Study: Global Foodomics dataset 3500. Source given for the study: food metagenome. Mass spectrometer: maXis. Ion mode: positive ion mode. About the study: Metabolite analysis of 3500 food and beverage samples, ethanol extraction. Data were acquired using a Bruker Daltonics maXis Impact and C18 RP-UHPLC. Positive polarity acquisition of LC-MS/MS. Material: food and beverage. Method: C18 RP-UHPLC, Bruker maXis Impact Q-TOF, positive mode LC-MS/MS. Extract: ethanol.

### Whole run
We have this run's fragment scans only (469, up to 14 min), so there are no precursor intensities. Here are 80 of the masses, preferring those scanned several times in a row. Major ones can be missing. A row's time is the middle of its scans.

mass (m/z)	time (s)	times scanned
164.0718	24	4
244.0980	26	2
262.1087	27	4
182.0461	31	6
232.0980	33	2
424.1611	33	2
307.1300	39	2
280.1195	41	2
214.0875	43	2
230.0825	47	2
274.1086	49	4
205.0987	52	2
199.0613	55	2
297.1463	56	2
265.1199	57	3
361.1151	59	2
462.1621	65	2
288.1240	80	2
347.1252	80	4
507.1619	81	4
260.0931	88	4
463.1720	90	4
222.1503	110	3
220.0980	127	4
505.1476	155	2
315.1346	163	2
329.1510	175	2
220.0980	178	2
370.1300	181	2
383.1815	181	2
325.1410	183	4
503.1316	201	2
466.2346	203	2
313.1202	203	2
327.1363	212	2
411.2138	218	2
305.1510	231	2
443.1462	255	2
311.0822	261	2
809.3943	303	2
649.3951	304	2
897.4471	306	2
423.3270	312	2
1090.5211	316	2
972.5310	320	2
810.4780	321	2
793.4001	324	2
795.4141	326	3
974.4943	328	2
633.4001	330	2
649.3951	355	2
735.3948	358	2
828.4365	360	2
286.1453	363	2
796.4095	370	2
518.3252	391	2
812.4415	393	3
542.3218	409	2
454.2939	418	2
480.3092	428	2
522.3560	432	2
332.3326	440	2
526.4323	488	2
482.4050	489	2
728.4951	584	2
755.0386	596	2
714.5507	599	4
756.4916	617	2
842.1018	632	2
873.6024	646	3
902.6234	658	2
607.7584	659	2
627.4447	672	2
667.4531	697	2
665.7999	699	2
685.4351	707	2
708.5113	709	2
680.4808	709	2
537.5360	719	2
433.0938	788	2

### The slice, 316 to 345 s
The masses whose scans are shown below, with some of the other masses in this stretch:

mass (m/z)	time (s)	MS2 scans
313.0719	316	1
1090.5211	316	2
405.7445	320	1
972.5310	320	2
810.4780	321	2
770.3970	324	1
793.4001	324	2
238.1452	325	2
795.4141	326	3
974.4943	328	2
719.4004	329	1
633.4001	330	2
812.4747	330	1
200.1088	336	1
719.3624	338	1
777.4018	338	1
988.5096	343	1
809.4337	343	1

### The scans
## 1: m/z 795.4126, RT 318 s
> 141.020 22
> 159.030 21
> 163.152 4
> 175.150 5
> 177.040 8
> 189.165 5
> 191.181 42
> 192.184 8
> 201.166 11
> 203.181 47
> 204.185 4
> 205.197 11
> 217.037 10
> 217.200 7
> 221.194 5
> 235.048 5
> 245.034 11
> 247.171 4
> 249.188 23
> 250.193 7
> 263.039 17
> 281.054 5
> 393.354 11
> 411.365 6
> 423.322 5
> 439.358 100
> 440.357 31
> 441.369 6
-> [M+H]+ of C41H62O15; a weak lead is Betavulgaroside IV, CC1(C)CCC2(C(=O)O)CCC3(C)C(=CCC4C5(C)CCC(OC6OC(C(=O)O)C(O)C(OC(OCC(=O)O)C(O)C(=O)O)C6O)C(C)(C)C5CCC43C)C2C1 or something close to it.
Peaks:
439.358 C30H47O2+
411.365 C29H47O+
393.354 C29H45+
281.054 C9H13O10+
249.188 C16H25O2+
247.171 C16H23O2+
245.034 C9H9O8+
235.048 C8H11O8+
221.194 C15H25O+
217.037 C8H9O7+
205.197 C15H25+
203.181 C15H23+
201.166 C15H21+
191.181 C14H23+
189.165 C14H21+
177.040 C6H9O6+
175.150 C13H19+
159.030 C6H7O5+
141.020 C6H5O4+
Candidates for C41H62O15 [M+H]+, with the chance of each:
Betavulgaroside IV, CC1(C)CCC2(C(=O)O)CCC3(C)C(=CCC4C5(C)CCC(OC6OC(C(=O)O)C(O)C(OC(OCC(=O)O)C(O)C(=O)O)C6O)C(C)(C)C5CCC43C)C2C1: 44%
none of these: 56%

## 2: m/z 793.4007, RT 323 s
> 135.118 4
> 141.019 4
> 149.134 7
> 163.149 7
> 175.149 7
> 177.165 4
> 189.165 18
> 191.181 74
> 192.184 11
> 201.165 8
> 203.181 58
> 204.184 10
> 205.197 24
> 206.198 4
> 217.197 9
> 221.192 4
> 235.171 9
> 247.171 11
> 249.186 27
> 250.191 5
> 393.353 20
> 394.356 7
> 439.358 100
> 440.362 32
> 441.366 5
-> Tentative composition C41H61O15+.
Peaks:
439.358 C30H47O2+
393.353 C29H45+
249.186 C16H25O2+
247.171 C16H23O2+
235.171 C15H23O2+
221.192 C15H25O+
217.197 C16H25+
205.197 C15H25+
203.181 C15H23+
201.165 C15H21+
191.181 C14H23+
189.165 C14H21+
177.165 C13H21+
175.149 C13H19+
163.149 C12H19+
149.134 C11H17+
141.019 C6H5O4+
135.118 C10H15+
Candidates for C41H60O15 [M+H]+, with the chance of each:
Betavulgaroside II, CC1(C)CCC2(C(=O)O)CCC3(C)C(=CCC4C5(C)CCC(OC6OC(C(=O)O)C7OC(O)(C(=O)O)C(OCC(=O)O)OC7C6O)C(C)(C)C5CCC43C)C2C1: 41%
none of these: 59%

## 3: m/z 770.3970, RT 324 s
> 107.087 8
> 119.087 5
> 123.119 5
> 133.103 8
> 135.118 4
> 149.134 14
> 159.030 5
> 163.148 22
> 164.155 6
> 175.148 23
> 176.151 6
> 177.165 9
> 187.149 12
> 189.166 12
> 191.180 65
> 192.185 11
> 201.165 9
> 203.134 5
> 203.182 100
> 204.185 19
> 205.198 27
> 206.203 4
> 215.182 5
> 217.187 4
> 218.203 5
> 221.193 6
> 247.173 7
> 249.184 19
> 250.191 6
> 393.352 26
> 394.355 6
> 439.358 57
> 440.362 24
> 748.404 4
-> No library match. No confident formula. Low-mass fragments fit 149.134 C11H17+, 107.087 C8H11+.

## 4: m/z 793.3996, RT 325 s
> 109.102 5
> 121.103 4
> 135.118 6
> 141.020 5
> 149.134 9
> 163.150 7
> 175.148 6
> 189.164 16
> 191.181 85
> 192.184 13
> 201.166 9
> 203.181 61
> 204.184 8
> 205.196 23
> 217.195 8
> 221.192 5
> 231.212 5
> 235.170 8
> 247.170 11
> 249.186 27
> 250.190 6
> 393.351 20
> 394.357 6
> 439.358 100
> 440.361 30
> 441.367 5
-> Tentative composition C41H61O15+.
Peaks:
439.358 C30H47O2+
393.351 C29H45+
249.186 C16H25O2+
247.170 C16H23O2+
235.170 C15H23O2+
231.212 C17H27+
221.192 C15H25O+
217.195 C16H25+
205.196 C15H25+
203.181 C15H23+
201.166 C15H21+
191.181 C14H23+
189.164 C14H21+
175.148 C13H19+
163.150 C12H19+
149.134 C11H17+
141.020 C6H5O4+
135.118 C10H15+
121.103 C9H13+
109.102 C8H13+
Candidates for C41H60O15 [M+H]+, with the chance of each:
Betavulgaroside II, CC1(C)CCC2(C(=O)O)CCC3(C)C(=CCC4C5(C)CCC(OC6OC(C(=O)O)C7OC(O)(C(=O)O)C(OCC(=O)O)OC7C6O)C(C)(C)C5CCC43C)C2C1: 41%
none of these: 59%

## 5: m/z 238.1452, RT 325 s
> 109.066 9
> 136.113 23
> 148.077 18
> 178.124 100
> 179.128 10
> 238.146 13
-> Ion C13H20NO3+, likely [M+H]+ of C13H19NO3; structure open.
Peaks:
238.146 C13H20NO3+ precursor
178.124 C11H16NO+ (C2H4O2 lost)
148.077 C9H10NO+ (C4H10O2 lost)
136.113 C9H14N+
109.066 C7H9O+

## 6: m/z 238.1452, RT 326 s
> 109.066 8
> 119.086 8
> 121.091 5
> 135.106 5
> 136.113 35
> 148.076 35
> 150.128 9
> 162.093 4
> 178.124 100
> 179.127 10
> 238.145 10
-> Ion C13H20NO3+, likely [M+H]+ of C13H19NO3; structure open.
Peaks:
238.145 C13H20NO3+ precursor
178.124 C11H16NO+ (C2H4O2 lost)
162.093 C10H12NO+ (C3H8O2 lost)
150.128 C10H16N+ (C3H4O3 lost)
148.076 C9H10NO+ (C4H10O2 lost)
136.113 C9H14N+
119.086 C9H11+
109.066 C7H9O+

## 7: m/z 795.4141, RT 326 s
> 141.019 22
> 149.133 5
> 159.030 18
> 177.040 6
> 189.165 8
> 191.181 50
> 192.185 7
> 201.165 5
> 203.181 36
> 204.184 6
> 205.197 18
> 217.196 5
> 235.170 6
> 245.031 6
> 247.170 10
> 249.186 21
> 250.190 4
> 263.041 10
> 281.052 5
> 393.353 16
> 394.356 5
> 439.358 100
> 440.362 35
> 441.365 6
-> [M+H]+ of C41H62O15; a weak lead is Betavulgaroside IV, CC1(C)CCC2(C(=O)O)CCC3(C)C(=CCC4C5(C)CCC(OC6OC(C(=O)O)C(O)C(OC(OCC(=O)O)C(O)C(=O)O)C6O)C(C)(C)C5CCC43C)C2C1 or something close to it.
Peaks:
439.358 C30H47O2+
393.353 C29H45+
281.052 C9H13O10+
263.041 C9H11O9+
249.186 C16H25O2+
247.170 C16H23O2+
245.031 C9H9O8+
235.170 C15H23O2+
217.196 C16H25+
205.197 C15H25+
203.181 C15H23+
201.165 C15H21+
191.181 C14H23+
189.165 C14H21+
177.040 C6H9O6+
159.030 C6H7O5+
149.133 C11H17+
141.019 C6H5O4+
Candidates for C41H62O15 [M+H]+, with the chance of each:
Betavulgaroside IV, CC1(C)CCC2(C(=O)O)CCC3(C)C(=CCC4C5(C)CCC(OC6OC(C(=O)O)C(O)C(OC(OCC(=O)O)C(O)C(=O)O)C6O)C(C)(C)C5CCC43C)C2C1: 44%
none of these: 56%

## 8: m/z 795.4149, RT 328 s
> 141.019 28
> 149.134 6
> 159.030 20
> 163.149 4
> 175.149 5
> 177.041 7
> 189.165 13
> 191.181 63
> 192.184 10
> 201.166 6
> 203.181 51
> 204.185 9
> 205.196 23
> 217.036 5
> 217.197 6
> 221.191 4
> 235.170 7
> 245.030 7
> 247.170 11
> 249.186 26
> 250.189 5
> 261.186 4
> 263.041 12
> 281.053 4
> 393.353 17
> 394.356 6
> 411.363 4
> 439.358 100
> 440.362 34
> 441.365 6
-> [M+H]+ of C41H62O15; a weak lead is Betavulgaroside IV, CC1(C)CCC2(C(=O)O)CCC3(C)C(=CCC4C5(C)CCC(OC6OC(C(=O)O)C(O)C(OC(OCC(=O)O)C(O)C(=O)O)C6O)C(C)(C)C5CCC43C)C2C1 or something close to it.
Peaks:
439.358 C30H47O2+
411.363 C29H47O+
393.353 C29H45+
281.053 C9H13O10+
263.041 C9H11O9+
261.186 C17H25O2+
249.186 C16H25O2+
247.170 C16H23O2+
245.030 C9H9O8+
235.170 C15H23O2+
221.191 C15H25O+
217.197 C16H25+
217.036 C8H9O7+
205.196 C15H25+
203.181 C15H23+
201.166 C15H21+
191.181 C14H23+
189.165 C14H21+
177.041 C6H9O6+
175.149 C13H19+
163.149 C12H19+
159.030 C6H7O5+
149.134 C11H17+
141.019 C6H5O4+
Candidates for C41H62O15 [M+H]+, with the chance of each:
Betavulgaroside IV, CC1(C)CCC2(C(=O)O)CCC3(C)C(=CCC4C5(C)CCC(OC6OC(C(=O)O)C(O)C(OC(OCC(=O)O)C(O)C(=O)O)C6O)C(C)(C)C5CCC43C)C2C1: 44%
none of these: 56%

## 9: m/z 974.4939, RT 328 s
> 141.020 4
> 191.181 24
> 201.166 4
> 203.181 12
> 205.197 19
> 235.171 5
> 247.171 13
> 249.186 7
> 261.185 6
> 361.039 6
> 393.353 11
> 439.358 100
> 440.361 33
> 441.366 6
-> [M+NH4]+ of C47H72O20: Betavulgaroside III, CC1(C)CCC2(C(=O)OC3OC(CO)C(O)C(O)C3O)CCC3(C)C(=CCC4C5(C)CCC(OC6OC(C(=O)O)C(O)C(OC(OCC(=O)O)C(O)C(=O)O)C6O)C(C)(C)C5CCC43C)C2C1, or an isomer much like it.
Peaks:
439.358 C30H47O2+
393.353 C29H45+
261.185 C17H25O2+
249.186 C16H25O2+
247.171 C16H23O2+
235.171 C15H23O2+
205.197 C15H25+
203.181 C15H23+
201.166 C15H21+
191.181 C14H23+
141.020 C6H5O4+
Candidates for C47H72O20 [M+NH4]+, with the chance of each:
Betavulgaroside III, CC1(C)CCC2(C(=O)OC3OC(CO)C(O)C(O)C3O)CCC3(C)C(=CCC4C5(C)CCC(OC6OC(C(=O)O)C(O)C(OC(OCC(=O)O)C(O)C(=O)O)C6O)C(C)(C)C5CCC43C)C2C1: 45%
none of these: 55%

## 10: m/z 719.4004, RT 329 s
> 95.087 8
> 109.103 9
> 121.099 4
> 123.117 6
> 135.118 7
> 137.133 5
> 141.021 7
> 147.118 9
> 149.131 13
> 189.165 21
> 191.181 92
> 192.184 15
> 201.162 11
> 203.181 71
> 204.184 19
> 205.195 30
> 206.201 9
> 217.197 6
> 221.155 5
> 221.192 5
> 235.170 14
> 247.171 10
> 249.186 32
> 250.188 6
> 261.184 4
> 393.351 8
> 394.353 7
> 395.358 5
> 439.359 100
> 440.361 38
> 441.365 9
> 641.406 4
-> Ion C39H59O12+, likely [M+H]+ of C39H58O12; structure open.
Peaks:
641.406 C38H57O8+ (CH2O4 lost)
439.359 C30H47O2+
395.358 C25H47O3+
393.351 C29H45+
261.184 C17H25O2+
249.186 C16H25O2+
247.171 C16H23O2+
235.170 C15H23O2+
221.192 C15H25O+
221.155 C14H21O2+
217.197 C16H25+
205.195 C15H25+
203.181 C15H23+
191.181 C14H23+
189.165 C14H21+
147.118 C11H15+
141.021 C6H5O4+
137.133 C10H17+
135.118 C10H15+
123.117 C9H15+
109.103 C8H13+
95.087 C7H11+

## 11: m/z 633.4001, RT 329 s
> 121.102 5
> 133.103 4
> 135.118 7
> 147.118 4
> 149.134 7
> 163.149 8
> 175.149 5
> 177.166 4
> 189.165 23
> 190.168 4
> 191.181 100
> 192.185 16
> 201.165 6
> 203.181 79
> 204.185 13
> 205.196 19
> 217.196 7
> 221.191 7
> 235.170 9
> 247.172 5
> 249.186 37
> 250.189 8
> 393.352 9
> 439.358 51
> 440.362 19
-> [M+H]+ of C36H56O9; probably Calenduloside E, CC1(C)CCC2(C(=O)O)CCC3(C)C(=CCC4C5(C)CCC(OC6OC(C(=O)O)C(O)C(O)C6O)C(C)(C)C5CCC43C)C2C1 or a near isomer. Likely class: Prenol lipids.
Peaks:
439.358 C30H47O2+
393.352 C29H45+
249.186 C16H25O2+
247.172 C16H23O2+
235.170 C15H23O2+
221.191 C15H25O+
217.196 C16H25+
205.196 C15H25+
203.181 C15H23+
201.165 C15H21+
191.181 C14H23+
189.165 C14H21+
177.166 C13H21+
175.149 C13H19+
163.149 C12H19+
149.134 C11H17+
147.118 C11H15+
135.118 C10H15+
133.103 C10H13+
121.102 C9H13+

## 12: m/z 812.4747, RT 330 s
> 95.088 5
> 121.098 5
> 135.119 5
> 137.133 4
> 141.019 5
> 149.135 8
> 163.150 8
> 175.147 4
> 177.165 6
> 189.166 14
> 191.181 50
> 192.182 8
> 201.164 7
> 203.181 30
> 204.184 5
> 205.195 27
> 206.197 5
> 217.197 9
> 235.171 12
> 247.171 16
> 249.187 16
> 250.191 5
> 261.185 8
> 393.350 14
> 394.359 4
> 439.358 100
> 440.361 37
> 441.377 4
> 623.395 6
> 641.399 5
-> The ion is C42H70NO14+. Likely class: Prenol lipids.
Peaks:
641.399 C34H57O11+
441.377 C30H49O2+
439.358 C30H47O2+
393.350 C29H45+
261.185 C17H25O2+
249.187 C16H25O2+
247.171 C16H23O2+
235.171 C15H23O2+
217.197 C16H25+
205.195 C15H25+
203.181 C15H23+
201.164 C15H21+
191.181 C14H23+
189.166 C14H21+
177.165 C13H21+
163.150 C12H19+
149.135 C11H17+
141.019 C6H5O4+
137.133 C10H17+
135.119 C10H15+
95.088 C7H11+

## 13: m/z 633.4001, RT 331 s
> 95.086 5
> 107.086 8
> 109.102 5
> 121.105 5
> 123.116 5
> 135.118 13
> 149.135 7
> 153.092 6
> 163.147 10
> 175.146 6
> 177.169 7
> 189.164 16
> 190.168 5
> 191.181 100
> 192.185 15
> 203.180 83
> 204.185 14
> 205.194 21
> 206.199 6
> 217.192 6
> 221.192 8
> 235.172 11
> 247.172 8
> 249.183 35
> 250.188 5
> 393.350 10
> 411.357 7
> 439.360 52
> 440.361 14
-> [M+H]+ of C36H56O9; probably Calenduloside E, CC1(C)CCC2(C(=O)O)CCC3(C)C(=CCC4C5(C)CCC(OC6OC(C(=O)O)C(O)C(O)C6O)C(C)(C)C5CCC43C)C2C1 or a near isomer. Likely class: Prenol lipids.
Peaks:
439.360 C30H47O2+
393.350 C29H45+
247.172 C16H23O2+
235.172 C15H23O2+
221.192 C15H25O+
203.180 C15H23+
191.181 C14H23+
189.164 C14H21+
153.092 C9H13O2+
149.135 C11H17+
135.118 C10H15+
123.116 C9H15+
109.102 C8H13+
107.086 C8H11+
95.086 C7H11+

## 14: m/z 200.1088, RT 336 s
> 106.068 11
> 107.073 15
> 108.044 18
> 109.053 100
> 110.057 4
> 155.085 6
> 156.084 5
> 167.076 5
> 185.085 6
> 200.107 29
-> [M+H]+ of C13H13NO; a weak lead is 3-(4-methylanilino)phenol, Cc1ccc(Nc2cccc(O)c2)cc1 or something close to it. Likely class: Benzene and substituted derivatives.
Peaks:
200.107 C13H14NO+ precursor
108.044 C6H6NO+ (C7H8 lost)

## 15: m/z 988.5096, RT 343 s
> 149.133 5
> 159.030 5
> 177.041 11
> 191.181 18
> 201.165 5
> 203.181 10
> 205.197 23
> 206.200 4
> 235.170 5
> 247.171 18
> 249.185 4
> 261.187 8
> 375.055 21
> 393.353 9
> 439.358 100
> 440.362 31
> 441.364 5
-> Ion C48H78NO20+, likely [M+NH4]+ of C48H74O20; structure open. Likely class: Prenol lipids.
Peaks:
439.358 C30H47O2+
393.353 C29H45+
261.187 C17H25O2+
249.185 C16H25O2+
247.171 C16H23O2+
235.170 C15H23O2+
205.197 C15H25+
203.181 C15H23+
201.165 C15H21+
191.181 C14H23+
177.041 C6H9O6+
159.030 C6H7O5+
149.133 C11H17+

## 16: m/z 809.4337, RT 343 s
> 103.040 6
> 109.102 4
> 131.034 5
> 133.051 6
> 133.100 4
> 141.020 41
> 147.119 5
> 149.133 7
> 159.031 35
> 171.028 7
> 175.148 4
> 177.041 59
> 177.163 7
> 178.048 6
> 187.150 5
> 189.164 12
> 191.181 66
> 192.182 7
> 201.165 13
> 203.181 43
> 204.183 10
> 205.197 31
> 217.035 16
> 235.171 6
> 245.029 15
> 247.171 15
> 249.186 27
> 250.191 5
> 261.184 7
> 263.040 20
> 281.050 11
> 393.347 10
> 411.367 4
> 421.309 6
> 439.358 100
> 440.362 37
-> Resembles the [M+H]+ spectrum of Wedelin (CC1(C)CCC2(C(=O)OC3OC(CO)C(O)C(O)C3O)CCC3(C)C(=CCC4C5(C)CCC(OC6OC(C(=O)O)C(O)C(O)C6O)C(C)(C)C5CCC43C)C2C1, m/z 795.4525); the precursor differs by +O -H2. So [M+H]+ of C42H64O15. Treat the relationship as a lead only.
Peaks:
439.358 C30H47O2+
249.186 C16H25O2+
247.171 C16H23O2+
235.171 C15H23O2+
205.197 C15H25+
203.181 C15H23+
201.165 C15H21+
191.181 C14H23+
189.164 C14H21+
177.041 C6H9O6+
175.148 C13H19+
159.031 C6H7O5+
149.133 C11H17+
147.119 C11H15+
141.020 C6H5O4+
131.034 C5H7O4+
109.102 C8H13+

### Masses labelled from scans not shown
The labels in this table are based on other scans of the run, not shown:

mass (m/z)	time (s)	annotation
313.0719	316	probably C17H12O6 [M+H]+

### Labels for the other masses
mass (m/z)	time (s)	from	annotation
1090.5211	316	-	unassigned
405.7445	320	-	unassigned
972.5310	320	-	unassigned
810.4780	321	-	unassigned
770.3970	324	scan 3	unassigned
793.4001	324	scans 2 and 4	tentatively C41H61O15+
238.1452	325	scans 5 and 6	probably C13H19NO3 [M+H]+
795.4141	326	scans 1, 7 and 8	tentatively Betavulgaroside IV or an isomer, C41H62O15 [M+H]+
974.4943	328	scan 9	Betavulgaroside III or an isomer, C47H72O20 [M+NH4]+
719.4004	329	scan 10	probably C39H58O12 [M+H]+
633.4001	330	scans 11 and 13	likely Calenduloside E or an isomer, C36H56O9 [M+H]+
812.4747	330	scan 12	C42H70NO14+
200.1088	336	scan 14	tentatively 3-(4-methylanilino)phenol or an isomer, C13H13NO [M+H]+
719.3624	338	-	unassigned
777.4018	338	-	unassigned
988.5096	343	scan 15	probably C48H74O20 [M+NH4]+
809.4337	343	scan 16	probably C42H64O15 [M+H]+